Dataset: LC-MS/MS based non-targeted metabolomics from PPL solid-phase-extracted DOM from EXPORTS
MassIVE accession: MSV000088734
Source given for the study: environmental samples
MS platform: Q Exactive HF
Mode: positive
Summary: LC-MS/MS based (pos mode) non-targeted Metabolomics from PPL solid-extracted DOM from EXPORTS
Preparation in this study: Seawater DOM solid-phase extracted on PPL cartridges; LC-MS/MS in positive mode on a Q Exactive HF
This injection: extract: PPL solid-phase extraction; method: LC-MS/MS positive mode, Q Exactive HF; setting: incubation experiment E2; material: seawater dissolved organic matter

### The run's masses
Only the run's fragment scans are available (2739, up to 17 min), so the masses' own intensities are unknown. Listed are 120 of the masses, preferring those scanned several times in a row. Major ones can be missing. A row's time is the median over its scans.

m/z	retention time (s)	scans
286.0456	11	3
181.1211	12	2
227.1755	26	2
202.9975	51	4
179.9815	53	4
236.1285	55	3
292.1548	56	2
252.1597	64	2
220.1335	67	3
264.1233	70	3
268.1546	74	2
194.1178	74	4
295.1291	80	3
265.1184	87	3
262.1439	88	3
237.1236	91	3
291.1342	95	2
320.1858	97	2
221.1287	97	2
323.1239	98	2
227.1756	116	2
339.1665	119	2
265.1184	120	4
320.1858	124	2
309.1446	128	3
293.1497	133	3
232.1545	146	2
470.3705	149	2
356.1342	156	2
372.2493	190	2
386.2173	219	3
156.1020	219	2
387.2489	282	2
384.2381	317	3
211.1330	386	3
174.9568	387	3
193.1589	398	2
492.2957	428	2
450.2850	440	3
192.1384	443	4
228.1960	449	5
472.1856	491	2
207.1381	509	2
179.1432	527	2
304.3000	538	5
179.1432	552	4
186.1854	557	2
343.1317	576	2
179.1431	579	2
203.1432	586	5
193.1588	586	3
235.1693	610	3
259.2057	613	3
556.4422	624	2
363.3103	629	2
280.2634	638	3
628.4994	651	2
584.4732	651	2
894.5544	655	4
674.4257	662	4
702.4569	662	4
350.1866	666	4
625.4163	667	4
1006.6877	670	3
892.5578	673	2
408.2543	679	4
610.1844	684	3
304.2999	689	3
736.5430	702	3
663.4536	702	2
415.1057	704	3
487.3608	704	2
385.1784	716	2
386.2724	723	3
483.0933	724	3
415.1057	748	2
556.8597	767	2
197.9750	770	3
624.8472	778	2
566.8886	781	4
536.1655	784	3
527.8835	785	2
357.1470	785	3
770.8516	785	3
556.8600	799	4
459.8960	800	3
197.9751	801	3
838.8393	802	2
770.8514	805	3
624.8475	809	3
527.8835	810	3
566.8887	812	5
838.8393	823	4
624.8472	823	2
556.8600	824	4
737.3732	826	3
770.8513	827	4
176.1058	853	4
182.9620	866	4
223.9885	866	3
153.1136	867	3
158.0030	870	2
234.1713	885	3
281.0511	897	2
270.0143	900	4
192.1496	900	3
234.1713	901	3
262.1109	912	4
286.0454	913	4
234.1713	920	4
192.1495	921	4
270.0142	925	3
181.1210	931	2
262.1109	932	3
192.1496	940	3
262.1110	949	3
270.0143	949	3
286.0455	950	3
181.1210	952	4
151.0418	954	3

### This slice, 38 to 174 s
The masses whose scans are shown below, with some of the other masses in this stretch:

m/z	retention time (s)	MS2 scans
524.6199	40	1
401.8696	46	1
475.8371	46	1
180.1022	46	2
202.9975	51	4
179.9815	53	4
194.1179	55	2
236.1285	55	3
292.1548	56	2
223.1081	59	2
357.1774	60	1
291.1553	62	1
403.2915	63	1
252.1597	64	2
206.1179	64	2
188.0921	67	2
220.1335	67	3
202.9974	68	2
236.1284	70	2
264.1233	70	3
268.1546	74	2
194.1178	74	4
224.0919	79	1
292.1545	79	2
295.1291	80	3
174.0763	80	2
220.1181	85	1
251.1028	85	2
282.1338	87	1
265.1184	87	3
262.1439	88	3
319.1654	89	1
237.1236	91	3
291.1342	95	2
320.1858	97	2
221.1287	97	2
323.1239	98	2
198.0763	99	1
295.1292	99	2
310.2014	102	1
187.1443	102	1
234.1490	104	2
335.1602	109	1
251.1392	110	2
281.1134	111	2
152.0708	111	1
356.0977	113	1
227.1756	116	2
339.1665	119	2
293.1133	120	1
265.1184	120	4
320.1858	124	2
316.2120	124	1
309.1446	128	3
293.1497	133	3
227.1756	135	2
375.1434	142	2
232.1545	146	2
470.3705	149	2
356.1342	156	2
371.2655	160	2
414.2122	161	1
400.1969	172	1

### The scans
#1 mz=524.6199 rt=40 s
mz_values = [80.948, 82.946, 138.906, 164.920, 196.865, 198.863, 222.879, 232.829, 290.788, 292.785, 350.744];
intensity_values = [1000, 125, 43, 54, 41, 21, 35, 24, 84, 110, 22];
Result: Reads as inorganic or metal-containing ion.

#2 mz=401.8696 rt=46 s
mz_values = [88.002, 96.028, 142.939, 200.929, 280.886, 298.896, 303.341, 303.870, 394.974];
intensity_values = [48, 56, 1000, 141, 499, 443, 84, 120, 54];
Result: Reads as inorganic or metal-containing ion.

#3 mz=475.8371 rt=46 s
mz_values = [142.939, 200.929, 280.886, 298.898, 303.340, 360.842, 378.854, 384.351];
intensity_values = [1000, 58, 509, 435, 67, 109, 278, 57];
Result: Reads as inorganic or metal-containing ion.

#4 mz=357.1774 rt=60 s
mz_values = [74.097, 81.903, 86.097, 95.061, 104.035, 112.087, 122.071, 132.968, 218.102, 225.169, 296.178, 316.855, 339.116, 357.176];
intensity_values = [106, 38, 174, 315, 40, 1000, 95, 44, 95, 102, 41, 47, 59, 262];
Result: Peaks explained: 112.087 C5H10N3+, 95.061 C5H7N2+. Likely formula C15H24N4O6 ([M+H]+, ion C15H25N4O6+).
Ranked candidates for C15H24N4O6 [M+H]+:
  CCC(C)C(NC(=O)C(O)C(O)C(=O)O)C(=O)NCCc1cnc[nH]1 (in silico), p=0.15
  none of these, p=0.85

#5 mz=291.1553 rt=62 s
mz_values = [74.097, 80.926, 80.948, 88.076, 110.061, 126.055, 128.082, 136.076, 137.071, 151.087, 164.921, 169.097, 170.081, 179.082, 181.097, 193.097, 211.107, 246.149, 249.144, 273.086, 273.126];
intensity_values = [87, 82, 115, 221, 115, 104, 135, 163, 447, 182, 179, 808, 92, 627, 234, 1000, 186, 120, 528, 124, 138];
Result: Likely formula C12H22N2O6 ([M+H]+, ion C12H23N2O6+).

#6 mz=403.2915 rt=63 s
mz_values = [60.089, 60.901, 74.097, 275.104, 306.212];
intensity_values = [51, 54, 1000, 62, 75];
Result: Small ions: 74.097 C4H12N+. Candidate ion formulas, none certain: C19H39N4O5+ 0.10. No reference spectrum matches.

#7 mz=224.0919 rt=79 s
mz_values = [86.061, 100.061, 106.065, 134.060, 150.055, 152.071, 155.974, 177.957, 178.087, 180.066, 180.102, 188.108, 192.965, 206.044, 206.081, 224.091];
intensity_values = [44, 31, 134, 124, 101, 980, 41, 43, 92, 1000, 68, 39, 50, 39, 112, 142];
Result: Fragments: 180.066 C9H10NO3+, 152.071 C8H10NO2+, 106.065 C7H8N+. Ion formula C11H14NO4+; adduct and structure open.

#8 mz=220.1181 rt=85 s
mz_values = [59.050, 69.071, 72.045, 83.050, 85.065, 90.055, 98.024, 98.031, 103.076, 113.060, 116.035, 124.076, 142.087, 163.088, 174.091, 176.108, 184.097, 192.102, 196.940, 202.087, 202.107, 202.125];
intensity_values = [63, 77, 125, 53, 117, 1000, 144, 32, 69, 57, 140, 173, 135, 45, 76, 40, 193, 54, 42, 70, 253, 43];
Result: Assigned ions: 202.107 C9H16NO4+, 184.097 C9H14NO3+, 124.076 C7H10NO+, 116.035 C4H6NO3+, 98.024 C4H4NO2+, 90.055 C3H8NO2+. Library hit: pantothenic acid; C9H17NO5; [M+H]+; CC(C)(CO)C(O)C(=O)NCCC(=O)O. Stereochemistry is not determined.

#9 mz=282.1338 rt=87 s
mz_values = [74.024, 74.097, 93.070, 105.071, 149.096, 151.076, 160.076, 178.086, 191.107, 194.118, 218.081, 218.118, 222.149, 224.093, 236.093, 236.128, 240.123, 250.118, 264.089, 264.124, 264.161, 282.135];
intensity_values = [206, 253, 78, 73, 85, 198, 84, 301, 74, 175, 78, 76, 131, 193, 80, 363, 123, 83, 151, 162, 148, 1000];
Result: Likely formula C14H19NO5 ([M+H]+, ion C14H20NO5+).
Ranked candidates for C14H19NO5 [M+H]+:
  CC(=O)CC(C)NC(Cc1ccc(O)c(O)c1)C(=O)O, p=0.14
  none of these, p=0.86

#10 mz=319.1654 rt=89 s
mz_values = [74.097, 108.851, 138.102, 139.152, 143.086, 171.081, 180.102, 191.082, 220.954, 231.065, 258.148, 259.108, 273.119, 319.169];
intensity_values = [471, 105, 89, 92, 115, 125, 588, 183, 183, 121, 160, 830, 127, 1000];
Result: Ion formula probably C17H23N2O4+. This ion alone may not settle the call.

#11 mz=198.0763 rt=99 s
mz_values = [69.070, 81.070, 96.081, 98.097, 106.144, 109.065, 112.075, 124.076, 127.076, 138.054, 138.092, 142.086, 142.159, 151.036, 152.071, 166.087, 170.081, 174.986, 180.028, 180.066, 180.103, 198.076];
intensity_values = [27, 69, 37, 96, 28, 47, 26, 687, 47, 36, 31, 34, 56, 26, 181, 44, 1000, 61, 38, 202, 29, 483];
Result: Ion formula C9H12NO4+; adduct and structure open.

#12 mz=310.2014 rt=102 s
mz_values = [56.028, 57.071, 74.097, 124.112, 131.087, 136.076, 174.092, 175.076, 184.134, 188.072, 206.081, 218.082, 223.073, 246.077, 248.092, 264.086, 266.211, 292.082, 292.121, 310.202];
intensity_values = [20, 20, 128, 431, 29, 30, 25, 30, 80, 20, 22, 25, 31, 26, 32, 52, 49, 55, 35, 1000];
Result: Ion formula C17H28NO4+; adduct and structure open.

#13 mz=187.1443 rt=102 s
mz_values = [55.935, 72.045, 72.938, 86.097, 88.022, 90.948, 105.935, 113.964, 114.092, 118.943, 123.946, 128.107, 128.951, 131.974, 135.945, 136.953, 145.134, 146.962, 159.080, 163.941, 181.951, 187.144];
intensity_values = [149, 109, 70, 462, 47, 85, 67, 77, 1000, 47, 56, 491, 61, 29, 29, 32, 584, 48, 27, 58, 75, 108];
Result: Assigned product ions: 145.134 C7H17N2O+, 128.107 C7H14NO+, 114.092 C6H12NO+, 86.097 C5H12N+. Likely formula C9H18N2O2 ([M+H]+, ion C9H19N2O2+).
Ranked candidates for C9H18N2O2 [M+H]+:
  N-(4-acetamidobutyl)propanamide, CCC(=O)NCCCCNC(C)=O (in silico), p=0.07
  N-(5-acetamidopentyl)acetamide, CC(=O)NCCCCCNC(C)=O, p=0.07
  none of these, p=0.86

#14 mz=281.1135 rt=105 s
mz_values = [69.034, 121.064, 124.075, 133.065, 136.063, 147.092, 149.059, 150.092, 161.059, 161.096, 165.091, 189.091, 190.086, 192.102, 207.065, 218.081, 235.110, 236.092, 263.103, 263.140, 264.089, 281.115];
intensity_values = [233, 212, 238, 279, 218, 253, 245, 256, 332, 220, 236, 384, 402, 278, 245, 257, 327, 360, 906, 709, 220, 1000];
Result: Fragments: 263.103 C13H15N2O4+, 190.086 C11H12NO2+, 189.091 C12H13O2+. Ion formula C13H17N2O5+; adduct and structure open.
Ranked candidates for C13H16N2O5 [M+H]+:
  NC(=O)CC(NC(Cc1ccccc1)C(=O)O)C(=O)O, p=0.15
  NC(=O)C12C(=O)NC(=O)C1(C(=O)O)C2C1CCCCC1, p=0.03
  none of these, p=0.82

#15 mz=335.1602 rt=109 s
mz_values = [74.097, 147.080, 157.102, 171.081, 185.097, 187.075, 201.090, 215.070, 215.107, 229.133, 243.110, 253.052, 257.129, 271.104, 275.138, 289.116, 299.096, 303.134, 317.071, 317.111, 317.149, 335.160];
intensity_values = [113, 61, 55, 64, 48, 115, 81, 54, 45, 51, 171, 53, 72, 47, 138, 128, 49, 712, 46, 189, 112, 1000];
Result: Precursor loses CH4O to 303.134. Ion formula probably C17H23N2O5+. The call may need more than this one scan.

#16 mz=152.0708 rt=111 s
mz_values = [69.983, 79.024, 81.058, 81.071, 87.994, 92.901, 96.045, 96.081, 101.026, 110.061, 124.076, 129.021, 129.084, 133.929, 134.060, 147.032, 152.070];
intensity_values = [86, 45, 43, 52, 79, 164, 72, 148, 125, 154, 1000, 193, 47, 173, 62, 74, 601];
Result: Fragments: 124.076 C7H10NO+, 110.061 C6H8NO+. Ion formula C8H10NO2+; adduct and structure open.

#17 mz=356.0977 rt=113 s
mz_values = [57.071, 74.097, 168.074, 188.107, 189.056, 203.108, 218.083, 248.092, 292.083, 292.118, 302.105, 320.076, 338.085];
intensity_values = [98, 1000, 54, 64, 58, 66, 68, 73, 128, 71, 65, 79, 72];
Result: Ion formula probably C15H18NO9+.

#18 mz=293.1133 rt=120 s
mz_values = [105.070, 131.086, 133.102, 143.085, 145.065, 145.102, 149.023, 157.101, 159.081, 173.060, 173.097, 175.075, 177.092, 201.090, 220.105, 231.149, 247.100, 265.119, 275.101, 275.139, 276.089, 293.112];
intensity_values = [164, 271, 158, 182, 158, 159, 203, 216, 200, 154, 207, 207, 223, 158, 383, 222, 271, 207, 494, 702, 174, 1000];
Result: Precursor loses CO to 265.119. Ion formula C14H17N2O5+; adduct and structure open. This ion alone may not settle the call.

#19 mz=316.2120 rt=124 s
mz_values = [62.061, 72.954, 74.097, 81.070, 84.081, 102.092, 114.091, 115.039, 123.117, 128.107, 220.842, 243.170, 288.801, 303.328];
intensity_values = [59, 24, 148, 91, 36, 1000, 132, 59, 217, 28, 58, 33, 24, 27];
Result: Peaks explained: 123.117 C9H15+, 114.091 C6H12NO+, 102.092 C5H12NO+, 74.097 C4H12N+. Likely formula C16H29NO5 ([M+H]+, ion C16H30NO5+).
Ranked candidates for C16H29NO5 [M+H]+:
  COC(=O)CCC(=O)OCCN1C(C)(C)CC(O)CC1(C)C, p=0.11
  CC1(C)CC(OC(=O)CCCC(=O)O)CC(C)(C)N1CCO (in silico), p=0.03
  COC(=O)CCC(=O)OC1CC(C)(C)N(CCO)C(C)(C)C1 (in silico), p=0.03
  none of these, p=0.83

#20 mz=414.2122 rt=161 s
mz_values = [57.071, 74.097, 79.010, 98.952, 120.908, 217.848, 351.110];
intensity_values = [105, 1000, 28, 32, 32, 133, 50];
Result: Ion formula probably C20H32NO8+.

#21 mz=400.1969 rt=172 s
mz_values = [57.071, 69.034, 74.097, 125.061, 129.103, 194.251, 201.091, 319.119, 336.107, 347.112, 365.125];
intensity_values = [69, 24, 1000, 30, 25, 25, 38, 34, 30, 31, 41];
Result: Ion formula probably C19H30NO8+.

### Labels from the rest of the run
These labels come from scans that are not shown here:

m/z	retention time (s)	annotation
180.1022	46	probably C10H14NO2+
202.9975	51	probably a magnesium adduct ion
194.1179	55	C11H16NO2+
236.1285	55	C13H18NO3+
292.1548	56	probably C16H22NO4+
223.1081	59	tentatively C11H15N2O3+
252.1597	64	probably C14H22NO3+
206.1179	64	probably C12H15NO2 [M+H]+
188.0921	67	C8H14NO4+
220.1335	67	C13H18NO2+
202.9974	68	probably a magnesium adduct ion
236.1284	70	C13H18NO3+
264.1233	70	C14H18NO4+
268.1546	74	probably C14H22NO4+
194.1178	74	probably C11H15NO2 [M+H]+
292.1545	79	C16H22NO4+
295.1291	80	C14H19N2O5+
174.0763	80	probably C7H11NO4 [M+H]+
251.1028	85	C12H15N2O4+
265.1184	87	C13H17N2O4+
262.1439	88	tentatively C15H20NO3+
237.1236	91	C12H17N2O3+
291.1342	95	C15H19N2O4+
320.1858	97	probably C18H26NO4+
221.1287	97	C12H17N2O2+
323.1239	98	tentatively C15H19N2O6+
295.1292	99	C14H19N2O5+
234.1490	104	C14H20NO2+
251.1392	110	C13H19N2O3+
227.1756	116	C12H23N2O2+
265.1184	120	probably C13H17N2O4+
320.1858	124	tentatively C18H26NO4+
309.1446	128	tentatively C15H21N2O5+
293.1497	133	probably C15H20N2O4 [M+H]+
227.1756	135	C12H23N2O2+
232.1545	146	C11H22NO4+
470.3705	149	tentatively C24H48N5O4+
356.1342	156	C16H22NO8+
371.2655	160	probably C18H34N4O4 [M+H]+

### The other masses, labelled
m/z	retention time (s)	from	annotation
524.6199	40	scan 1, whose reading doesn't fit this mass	no label
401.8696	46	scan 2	probably an inorganic or metal-containing ion
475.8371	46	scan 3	probably an inorganic or metal-containing ion
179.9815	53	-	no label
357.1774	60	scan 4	probably C15H24N4O6 [M+H]+
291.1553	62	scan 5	probably C12H22N2O6 [M+H]+
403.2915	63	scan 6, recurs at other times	no label (perhaps background, or a peak's tail)
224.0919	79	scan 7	C11H14NO4+
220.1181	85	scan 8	putatively pantothenic acid, C9H17NO5 [M+H]+
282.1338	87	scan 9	probably C14H19NO5 [M+H]+
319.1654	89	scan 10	tentatively C17H23N2O4+
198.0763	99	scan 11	C9H12NO4+
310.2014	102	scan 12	C17H28NO4+
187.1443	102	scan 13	probably C9H18N2O2 [M+H]+
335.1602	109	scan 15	tentatively C17H23N2O5+
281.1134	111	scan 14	C13H17N2O5+
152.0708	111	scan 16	C8H10NO2+
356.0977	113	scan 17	tentatively C15H18NO9+
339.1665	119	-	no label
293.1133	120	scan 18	probably C14H17N2O5+
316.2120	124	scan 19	probably C16H29NO5 [M+H]+
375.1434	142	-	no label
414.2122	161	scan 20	tentatively C20H32NO8+
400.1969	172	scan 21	tentatively C19H30NO8+